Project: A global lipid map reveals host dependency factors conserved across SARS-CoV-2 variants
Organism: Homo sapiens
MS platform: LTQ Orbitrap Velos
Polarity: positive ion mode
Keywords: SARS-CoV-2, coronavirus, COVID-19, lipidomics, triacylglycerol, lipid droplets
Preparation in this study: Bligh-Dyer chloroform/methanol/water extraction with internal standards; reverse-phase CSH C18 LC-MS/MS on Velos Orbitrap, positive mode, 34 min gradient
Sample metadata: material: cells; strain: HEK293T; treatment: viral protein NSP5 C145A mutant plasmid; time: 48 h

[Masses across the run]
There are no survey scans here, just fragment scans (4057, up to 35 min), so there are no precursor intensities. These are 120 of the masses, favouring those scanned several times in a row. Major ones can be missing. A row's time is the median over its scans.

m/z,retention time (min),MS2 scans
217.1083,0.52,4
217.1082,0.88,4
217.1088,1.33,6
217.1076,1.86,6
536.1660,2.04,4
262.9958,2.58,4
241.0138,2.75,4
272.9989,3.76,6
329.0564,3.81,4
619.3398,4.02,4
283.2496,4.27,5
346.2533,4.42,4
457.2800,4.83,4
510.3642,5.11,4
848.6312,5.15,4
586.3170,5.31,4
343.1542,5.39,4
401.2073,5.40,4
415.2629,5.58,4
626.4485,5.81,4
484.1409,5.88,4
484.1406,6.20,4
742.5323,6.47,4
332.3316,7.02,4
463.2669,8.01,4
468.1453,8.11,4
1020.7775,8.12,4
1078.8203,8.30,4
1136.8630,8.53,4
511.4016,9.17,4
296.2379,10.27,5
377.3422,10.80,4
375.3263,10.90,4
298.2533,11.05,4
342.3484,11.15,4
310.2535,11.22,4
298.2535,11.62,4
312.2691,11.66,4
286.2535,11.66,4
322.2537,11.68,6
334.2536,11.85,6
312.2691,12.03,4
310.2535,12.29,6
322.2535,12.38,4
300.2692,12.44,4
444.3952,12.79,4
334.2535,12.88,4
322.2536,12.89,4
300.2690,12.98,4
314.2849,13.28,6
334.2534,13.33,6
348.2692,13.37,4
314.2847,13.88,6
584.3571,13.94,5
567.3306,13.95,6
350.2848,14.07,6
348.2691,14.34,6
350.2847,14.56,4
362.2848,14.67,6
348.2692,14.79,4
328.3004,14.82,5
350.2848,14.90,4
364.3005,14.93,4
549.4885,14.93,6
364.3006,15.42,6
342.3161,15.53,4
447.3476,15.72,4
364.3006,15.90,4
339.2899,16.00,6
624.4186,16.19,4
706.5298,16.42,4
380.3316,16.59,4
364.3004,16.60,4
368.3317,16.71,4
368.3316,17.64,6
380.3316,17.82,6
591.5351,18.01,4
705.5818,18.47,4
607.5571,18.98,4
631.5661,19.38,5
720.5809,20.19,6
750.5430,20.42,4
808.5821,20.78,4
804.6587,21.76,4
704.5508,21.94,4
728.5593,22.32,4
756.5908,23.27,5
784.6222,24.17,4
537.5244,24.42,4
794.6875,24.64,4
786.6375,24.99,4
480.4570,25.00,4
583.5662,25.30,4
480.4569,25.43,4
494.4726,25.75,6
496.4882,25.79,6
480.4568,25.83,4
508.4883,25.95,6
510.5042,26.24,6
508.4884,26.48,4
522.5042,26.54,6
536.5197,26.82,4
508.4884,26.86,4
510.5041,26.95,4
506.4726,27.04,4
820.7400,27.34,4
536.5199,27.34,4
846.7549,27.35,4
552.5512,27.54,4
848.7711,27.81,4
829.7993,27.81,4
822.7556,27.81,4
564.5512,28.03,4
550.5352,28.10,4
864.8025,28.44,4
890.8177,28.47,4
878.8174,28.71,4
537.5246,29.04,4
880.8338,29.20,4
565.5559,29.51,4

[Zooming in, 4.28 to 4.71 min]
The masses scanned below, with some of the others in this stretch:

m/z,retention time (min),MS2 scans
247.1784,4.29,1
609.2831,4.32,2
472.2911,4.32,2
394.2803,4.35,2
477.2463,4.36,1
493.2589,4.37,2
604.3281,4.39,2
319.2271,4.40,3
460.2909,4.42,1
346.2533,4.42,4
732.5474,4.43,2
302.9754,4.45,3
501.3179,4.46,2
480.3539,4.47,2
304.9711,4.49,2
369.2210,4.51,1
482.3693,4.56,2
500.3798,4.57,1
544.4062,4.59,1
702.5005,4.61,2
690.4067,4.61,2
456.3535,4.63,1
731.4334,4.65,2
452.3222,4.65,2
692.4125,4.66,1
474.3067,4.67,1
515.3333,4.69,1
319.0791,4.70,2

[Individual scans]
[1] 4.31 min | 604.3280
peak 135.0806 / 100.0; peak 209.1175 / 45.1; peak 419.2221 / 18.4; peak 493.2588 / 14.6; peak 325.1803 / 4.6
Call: Likely CC(C)(c1ccc(O)cc1)c1ccc(OCC(O)COc2ccc(C(C)(C)c3ccc(OCC(O)CO)cc3)cc2)cc1 (C36H42O7, [M+NH4]+). (p = 0.75). Likely class: Benzene and substituted derivatives.
Structure candidates for C36H42O7 [M+NH4]+, most likely first:
CC(C)(c1ccc(O)cc1)c1ccc(OCC(O)COc2ccc(C(C)(C)c3ccc(OCC(O)CO)cc3)cc2)cc1, p=75%
CC(C)(c1ccc(OCC(O)CO)cc1)c1ccc(Oc2ccc(C(C)(C)c3ccc(OCC(O)CO)cc3)cc2)cc1, p=4%
other, p=21%

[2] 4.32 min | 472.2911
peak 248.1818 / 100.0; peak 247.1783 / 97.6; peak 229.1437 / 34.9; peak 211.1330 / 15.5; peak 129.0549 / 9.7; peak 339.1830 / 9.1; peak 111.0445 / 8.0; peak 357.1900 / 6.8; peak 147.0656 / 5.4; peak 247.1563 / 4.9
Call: Best ion formula, uncertain: C24H42NO8+. (p = 0.51)

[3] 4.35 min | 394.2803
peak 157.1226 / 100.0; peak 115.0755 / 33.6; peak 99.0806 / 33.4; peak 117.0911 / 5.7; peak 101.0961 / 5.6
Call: Best ion formula, uncertain: C19H40NO7+. (p = 0.74)

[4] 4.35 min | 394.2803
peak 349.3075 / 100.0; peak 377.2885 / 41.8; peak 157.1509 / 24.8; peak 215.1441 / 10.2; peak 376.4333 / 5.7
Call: Best ion formula, uncertain: C19H40NO7+. A better scan would help confirm this. Much of the strong signal is not assigned to this ion.

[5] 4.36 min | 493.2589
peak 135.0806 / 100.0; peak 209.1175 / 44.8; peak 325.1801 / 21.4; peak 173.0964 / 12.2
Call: Assigned ions: 325.1801 C21H25O3+, 209.1175 C12H17O3+, 173.0964 C12H13O+, 135.0806 C9H11O+. Ion formula C30H37O6+; adduct and structure open. (p = 0.99) Likely class: Benzene and substituted derivatives.

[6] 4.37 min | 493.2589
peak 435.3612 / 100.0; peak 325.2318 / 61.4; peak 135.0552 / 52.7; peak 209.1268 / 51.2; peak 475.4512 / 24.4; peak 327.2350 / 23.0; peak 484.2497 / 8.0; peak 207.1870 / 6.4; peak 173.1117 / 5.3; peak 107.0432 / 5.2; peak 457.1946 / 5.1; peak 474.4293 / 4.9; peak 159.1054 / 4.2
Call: Ion formula C30H37O6+; adduct and structure open. A better scan would help confirm this. Much of the strong signal is not assigned to this ion.

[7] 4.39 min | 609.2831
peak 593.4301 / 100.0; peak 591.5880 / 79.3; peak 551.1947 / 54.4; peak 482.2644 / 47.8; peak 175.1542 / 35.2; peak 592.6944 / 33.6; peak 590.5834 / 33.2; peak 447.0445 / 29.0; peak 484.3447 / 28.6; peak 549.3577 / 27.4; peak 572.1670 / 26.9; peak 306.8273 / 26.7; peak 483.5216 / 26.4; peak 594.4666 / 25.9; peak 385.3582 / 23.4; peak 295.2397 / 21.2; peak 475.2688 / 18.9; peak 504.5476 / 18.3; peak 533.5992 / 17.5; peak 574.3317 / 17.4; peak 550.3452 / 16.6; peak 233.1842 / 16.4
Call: Comes out with scan 1, and the two masses fit one molecule, C36H42O7, as [M+NH4]+ there and [M+Na]+ here. So this ion is probably C36H42NaO7+.

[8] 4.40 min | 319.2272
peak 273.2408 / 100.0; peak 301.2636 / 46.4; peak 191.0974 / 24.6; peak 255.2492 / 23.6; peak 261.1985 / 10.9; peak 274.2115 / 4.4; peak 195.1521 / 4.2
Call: Best ion formula, uncertain: C20H31O3+. A better scan would help confirm this. Much of the strong signal is not assigned to this ion.

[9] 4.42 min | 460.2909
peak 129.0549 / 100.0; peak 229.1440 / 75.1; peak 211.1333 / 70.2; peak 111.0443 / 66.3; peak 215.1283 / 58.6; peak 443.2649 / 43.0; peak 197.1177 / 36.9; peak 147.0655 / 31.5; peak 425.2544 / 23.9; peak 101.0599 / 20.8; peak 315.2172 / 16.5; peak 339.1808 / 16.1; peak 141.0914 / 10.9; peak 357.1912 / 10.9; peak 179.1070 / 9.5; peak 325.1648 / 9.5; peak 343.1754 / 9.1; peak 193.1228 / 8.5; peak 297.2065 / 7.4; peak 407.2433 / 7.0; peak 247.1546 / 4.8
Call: Mass differences fit NH3 to 443.2649, H2O + NH3 to 425.2544. Fragment formulas: 229.1440 C12H21O4+, 129.0549 C6H9O3+. [M+NH4]+ of C23H38O8; a weak lead is CC1(C)COC(=O)CCCCC(=O)OCCCCCCOC(=O)CCCCC(=O)OC1 or something close to it. (p = 0.51).
Structure candidates for C23H38O8 [M+NH4]+, most likely first:
CC1(C)COC(=O)CCCCC(=O)OCCCCCCOC(=O)CCCCC(=O)OC1, p=28%
CC1(C)CCOC(=O)CCCCC(=O)OCC(C)(C)COC(=O)CCCCC(=O)OC1 (in silico), p=6%
other, p=66%

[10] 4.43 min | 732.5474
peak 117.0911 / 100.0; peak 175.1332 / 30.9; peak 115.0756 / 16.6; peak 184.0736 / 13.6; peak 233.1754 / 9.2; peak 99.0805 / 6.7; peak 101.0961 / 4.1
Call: Likely PPG (12), CC(O)COC(C)COC(C)COC(C)COC(C)COC(C)COC(C)COC(C)COC(C)COC(C)COC(C)COC(C)CO (C36H74O13, [M+NH4]+). (p = 0.88). Likely class: Organooxygen compounds.
Structure candidates for C36H74O13 [M+NH4]+, most likely first:
PPG (12), CC(O)COC(C)COC(C)COC(C)COC(C)COC(C)COC(C)COC(C)COC(C)COC(C)COC(C)COC(C)CO, p=88%
other, p=12%

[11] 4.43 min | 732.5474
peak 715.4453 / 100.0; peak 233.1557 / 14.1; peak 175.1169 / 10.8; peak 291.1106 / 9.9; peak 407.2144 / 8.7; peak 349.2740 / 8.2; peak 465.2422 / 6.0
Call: Ion formula C36H78NO13+; adduct and structure open. A better scan would help confirm this. Much of the strong signal is not assigned to this ion.

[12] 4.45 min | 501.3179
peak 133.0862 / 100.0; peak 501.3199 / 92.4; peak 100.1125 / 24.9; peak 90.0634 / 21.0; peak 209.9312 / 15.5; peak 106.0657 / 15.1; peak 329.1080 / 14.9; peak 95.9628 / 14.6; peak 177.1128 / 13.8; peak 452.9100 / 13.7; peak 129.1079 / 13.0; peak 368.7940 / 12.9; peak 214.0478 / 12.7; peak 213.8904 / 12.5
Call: Ion formula C25H45N2O8+; adduct and structure open. Another ion of the same compound would help confirm this. (p = 0.94)

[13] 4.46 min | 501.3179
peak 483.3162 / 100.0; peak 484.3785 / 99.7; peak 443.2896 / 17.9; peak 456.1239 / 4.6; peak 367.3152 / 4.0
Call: Ion formula C25H45N2O8+; adduct and structure open. Another ion of the same compound would help confirm this. Much of the strong signal is not assigned to this ion.

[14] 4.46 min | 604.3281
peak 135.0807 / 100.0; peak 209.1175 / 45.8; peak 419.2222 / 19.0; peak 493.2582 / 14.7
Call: Likely CC(C)(c1ccc(O)cc1)c1ccc(OCC(O)COc2ccc(C(C)(C)c3ccc(OCC(O)CO)cc3)cc2)cc1 (C36H42O7, [M+NH4]+). (p = 0.75). Likely class: Benzene and substituted derivatives.
Structure candidates for C36H42O7 [M+NH4]+, most likely first:
CC(C)(c1ccc(O)cc1)c1ccc(OCC(O)COc2ccc(C(C)(C)c3ccc(OCC(O)CO)cc3)cc2)cc1, p=75%
CC(C)(c1ccc(OCC(O)CO)cc1)c1ccc(Oc2ccc(C(C)(C)c3ccc(OCC(O)CO)cc3)cc2)cc1, p=4%
other, p=21%

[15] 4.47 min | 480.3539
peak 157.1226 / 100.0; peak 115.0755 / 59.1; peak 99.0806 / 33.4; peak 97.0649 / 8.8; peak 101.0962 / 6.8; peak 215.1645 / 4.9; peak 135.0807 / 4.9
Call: Likely formula C24H46O8 ([M+NH4]+, ion C24H50NO8+). (p = 0.91)

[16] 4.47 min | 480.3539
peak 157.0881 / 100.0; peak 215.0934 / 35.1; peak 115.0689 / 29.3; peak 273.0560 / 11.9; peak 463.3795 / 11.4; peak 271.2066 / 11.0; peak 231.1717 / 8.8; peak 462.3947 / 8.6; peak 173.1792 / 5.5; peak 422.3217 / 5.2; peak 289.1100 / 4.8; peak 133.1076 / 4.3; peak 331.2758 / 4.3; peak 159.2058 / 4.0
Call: Ion formula C24H50NO8+; adduct and structure open. A better scan would help confirm this. (p = 0.96)

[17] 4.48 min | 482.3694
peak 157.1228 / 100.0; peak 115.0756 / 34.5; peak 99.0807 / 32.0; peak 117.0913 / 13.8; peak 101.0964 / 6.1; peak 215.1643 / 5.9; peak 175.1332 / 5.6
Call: Likely formula C24H48O8 ([M+NH4]+, ion C24H52NO8+). (p = 0.85). Likely class: Organooxygen compounds.
Structure candidates for C24H48O8 [M+NH4]+, most likely first:
C=CCOCC(C)OCC(C)OCC(C)OCC(C)OCC(C)OCC(C)OCC(C)O (in silico), p=18%
C=CCOC(C)COC(C)COC(C)COC(C)COC(C)COC(C)COC(C)CO (in silico), p=3%
other, p=79%

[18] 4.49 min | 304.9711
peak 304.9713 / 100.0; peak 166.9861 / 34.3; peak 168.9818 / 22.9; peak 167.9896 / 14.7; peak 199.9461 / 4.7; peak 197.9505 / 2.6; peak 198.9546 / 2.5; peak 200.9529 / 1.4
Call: Likely inorganic or metal-containing ion. (p = 0.65)

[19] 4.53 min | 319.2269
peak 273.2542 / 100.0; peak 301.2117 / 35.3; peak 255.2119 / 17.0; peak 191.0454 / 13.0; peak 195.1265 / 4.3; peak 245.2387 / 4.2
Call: Mass differences fit CH2O2 + H2O to 255.2119. Best ion formula, uncertain: C20H31O3+. Much of the strong signal is not assigned to this ion.

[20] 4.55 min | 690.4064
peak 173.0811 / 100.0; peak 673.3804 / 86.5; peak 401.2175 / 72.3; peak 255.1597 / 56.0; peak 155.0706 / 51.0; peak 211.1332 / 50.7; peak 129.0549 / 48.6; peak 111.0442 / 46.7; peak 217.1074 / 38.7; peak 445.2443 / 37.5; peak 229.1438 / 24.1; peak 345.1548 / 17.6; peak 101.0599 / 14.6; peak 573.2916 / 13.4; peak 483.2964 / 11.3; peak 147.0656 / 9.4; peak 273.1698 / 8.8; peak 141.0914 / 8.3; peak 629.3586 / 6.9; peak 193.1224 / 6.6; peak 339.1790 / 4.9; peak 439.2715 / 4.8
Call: Mass differences fit NH3 to 673.3804. Likely formula C34H56O13 ([M+NH4]+, ion C34H60NO13+). (p = 0.81) Likely class: Carboxylic acids and derivatives.

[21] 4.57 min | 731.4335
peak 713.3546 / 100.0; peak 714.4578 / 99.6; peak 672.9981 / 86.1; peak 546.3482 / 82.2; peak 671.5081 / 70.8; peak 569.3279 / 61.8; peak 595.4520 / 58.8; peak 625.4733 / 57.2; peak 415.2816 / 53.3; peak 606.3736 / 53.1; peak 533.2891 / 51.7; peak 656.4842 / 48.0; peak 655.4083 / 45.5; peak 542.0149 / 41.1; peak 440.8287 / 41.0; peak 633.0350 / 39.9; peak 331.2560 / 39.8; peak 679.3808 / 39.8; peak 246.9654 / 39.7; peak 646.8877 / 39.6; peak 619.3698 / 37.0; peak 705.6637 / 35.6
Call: Best ion formula, uncertain: C36H63N2O13+. Another ion of the same compound would help confirm this. Much of the strong signal is not assigned to this ion.

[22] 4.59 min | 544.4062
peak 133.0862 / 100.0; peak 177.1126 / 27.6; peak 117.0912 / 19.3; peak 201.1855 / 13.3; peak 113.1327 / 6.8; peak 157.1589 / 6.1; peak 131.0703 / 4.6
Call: Tentatively CCCCCCCCOCCOCCOCCOCCOCCOCCOCCOCCOCCO (C26H54O10, [M+NH4]+). (p = 0.54). Likely class: Organooxygen compounds.
Structure candidates for C26H54O10 [M+NH4]+, most likely first:
CCCCCCCCOCCOCCOCCOCCOCCOCCOCCOCCOCCO, p=54%
CCCCC(CC)COCCOCCOCCOCCOCCOCCOCCOCCOCCO, p=6%
other, p=40%

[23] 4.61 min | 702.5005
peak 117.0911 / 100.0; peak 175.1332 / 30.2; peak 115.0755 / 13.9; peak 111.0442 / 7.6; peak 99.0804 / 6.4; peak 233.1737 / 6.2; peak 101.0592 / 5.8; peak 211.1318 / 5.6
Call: Fragments with one fitting formula: 117.0911 C6H13O2+, 115.0755 C6H11O2+, 111.0442 C6H7O2+, 99.0804 C6H11O+.

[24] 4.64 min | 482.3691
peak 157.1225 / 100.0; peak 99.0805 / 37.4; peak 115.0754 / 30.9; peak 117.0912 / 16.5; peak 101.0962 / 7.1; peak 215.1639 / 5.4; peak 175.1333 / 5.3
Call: Likely formula C24H48O8 ([M+NH4]+, ion C24H52NO8+). (p = 0.85). Likely class: Organooxygen compounds.
Structure candidates for C24H48O8 [M+NH4]+, most likely first:
C=CCOCC(C)OCC(C)OCC(C)OCC(C)OCC(C)OCC(C)OCC(C)O (in silico), p=18%
C=CCOC(C)COC(C)COC(C)COC(C)COC(C)COC(C)COC(C)CO (in silico), p=3%
other, p=79%

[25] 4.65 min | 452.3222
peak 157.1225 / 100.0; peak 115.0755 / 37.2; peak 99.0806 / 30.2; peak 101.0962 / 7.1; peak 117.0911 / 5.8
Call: Fragments with one fitting formula: 157.1225 C9H17O2+, 117.0911 C6H13O2+, 115.0755 C6H11O2+, 101.0962 C6H13O+, 99.0806 C6H11O+. Candidate ion formulas, none certain: C22H46NO8+, score 0.89. Top candidate: [M+NH4]+ of C22H42O8.

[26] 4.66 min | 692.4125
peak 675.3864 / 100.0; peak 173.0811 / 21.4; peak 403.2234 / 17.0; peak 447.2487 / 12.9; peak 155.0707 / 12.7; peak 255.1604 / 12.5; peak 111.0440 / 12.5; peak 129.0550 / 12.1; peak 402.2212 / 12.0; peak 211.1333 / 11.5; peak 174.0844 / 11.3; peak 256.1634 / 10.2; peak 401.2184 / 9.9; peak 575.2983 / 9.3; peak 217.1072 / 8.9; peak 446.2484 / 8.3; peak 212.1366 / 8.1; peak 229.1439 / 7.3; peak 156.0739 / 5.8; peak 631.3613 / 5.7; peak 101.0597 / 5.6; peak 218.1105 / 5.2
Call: Mass differences fit NH3 to 675.3864. Best ion formula, uncertain: C34H60NO13+. The selected precursor is its M+2 isotope peak. (p = 0.69)

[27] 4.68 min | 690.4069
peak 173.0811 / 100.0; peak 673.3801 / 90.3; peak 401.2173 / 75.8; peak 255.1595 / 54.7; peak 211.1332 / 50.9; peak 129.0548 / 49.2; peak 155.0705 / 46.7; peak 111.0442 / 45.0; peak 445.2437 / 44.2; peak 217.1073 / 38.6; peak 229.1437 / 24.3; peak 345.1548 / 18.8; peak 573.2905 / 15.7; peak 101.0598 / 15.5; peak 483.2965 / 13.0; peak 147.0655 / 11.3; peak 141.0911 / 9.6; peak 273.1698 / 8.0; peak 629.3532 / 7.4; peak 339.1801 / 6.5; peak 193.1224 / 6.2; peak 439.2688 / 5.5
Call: Mass differences fit NH3 to 673.3801. Assigned ions: 673.3801 C34H57O13+, 401.2173 C20H33O8+, 255.1595 C14H23O4+, 211.1332 C12H19O3+, 173.0811 C8H13O4+, 129.0548 C6H9O3+. Likely formula C34H56O13 ([M+NH4]+, ion C34H60NO13+). (p = 0.81) Likely class: Carboxylic acids and derivatives.

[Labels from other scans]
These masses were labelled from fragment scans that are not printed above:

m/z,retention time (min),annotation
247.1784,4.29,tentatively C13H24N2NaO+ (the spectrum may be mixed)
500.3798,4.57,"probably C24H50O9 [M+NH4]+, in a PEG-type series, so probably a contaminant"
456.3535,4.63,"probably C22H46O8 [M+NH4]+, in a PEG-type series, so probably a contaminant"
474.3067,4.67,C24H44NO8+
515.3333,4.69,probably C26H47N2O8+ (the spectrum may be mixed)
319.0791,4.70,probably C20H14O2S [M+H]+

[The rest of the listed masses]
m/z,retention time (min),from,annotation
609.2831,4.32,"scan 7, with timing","probably [M+Na]+ of the molecule that gives 604.3281 (C36H42O7), usually a lab contaminant"
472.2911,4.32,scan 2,tentatively C24H42NO8+
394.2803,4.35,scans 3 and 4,tentatively C19H40NO7+
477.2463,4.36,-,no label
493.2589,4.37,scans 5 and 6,C30H37O6+
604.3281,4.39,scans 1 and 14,"likely CC(C)(c1ccc(O)cc1)c1ccc(OCC(O)COc2ccc(C(C)(C)c3ccc(OCC(O)CO)cc3)cc2)cc1, C36H42O7 [M+NH4]+, usually a lab contaminant"
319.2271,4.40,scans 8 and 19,tentatively C20H31O3+ (the spectrum may be mixed)
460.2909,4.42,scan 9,"tentatively CC1(C)COC(=O)CCCCC(=O)OCCCCCCOC(=O)CCCCC(=O)OC1 or an isomer, C23H38O8 [M+NH4]+, usually a lab contaminant"
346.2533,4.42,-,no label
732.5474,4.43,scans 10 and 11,"likely PPG (12), C36H74O13 [M+NH4]+, usually a lab contaminant"
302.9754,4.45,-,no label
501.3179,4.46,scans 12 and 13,probably C25H45N2O8+
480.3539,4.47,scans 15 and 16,probably C24H46O8 [M+NH4]+
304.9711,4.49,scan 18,probably an inorganic or metal-containing ion
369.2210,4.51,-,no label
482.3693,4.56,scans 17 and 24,probably C24H48O8 [M+NH4]+
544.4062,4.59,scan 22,"tentatively CCCCCCCCOCCOCCOCCOCCOCCOCCOCCOCCOCCO, C26H54O10 [M+NH4]+, usually a lab contaminant"
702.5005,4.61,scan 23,no label
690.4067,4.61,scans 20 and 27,probably C34H56O13 [M+NH4]+
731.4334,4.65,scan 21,tentatively C36H63N2O13+ (the spectrum may be mixed)
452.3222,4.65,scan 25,no label
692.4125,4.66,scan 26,perhaps an isotope peak of C34H60NO13+

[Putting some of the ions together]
- At 4.39 min, 2 masses probably come from one molecule, likely CC(C)(c1ccc(O)cc1)c1ccc(OCC(O)COc2ccc(C(C)(C)c3ccc(OCC(O)CO)cc3)cc2)cc1 (C36H42O7), usually a lab contaminant: 604.3281 [M+NH4]+ and 609.2831 [M+Na]+.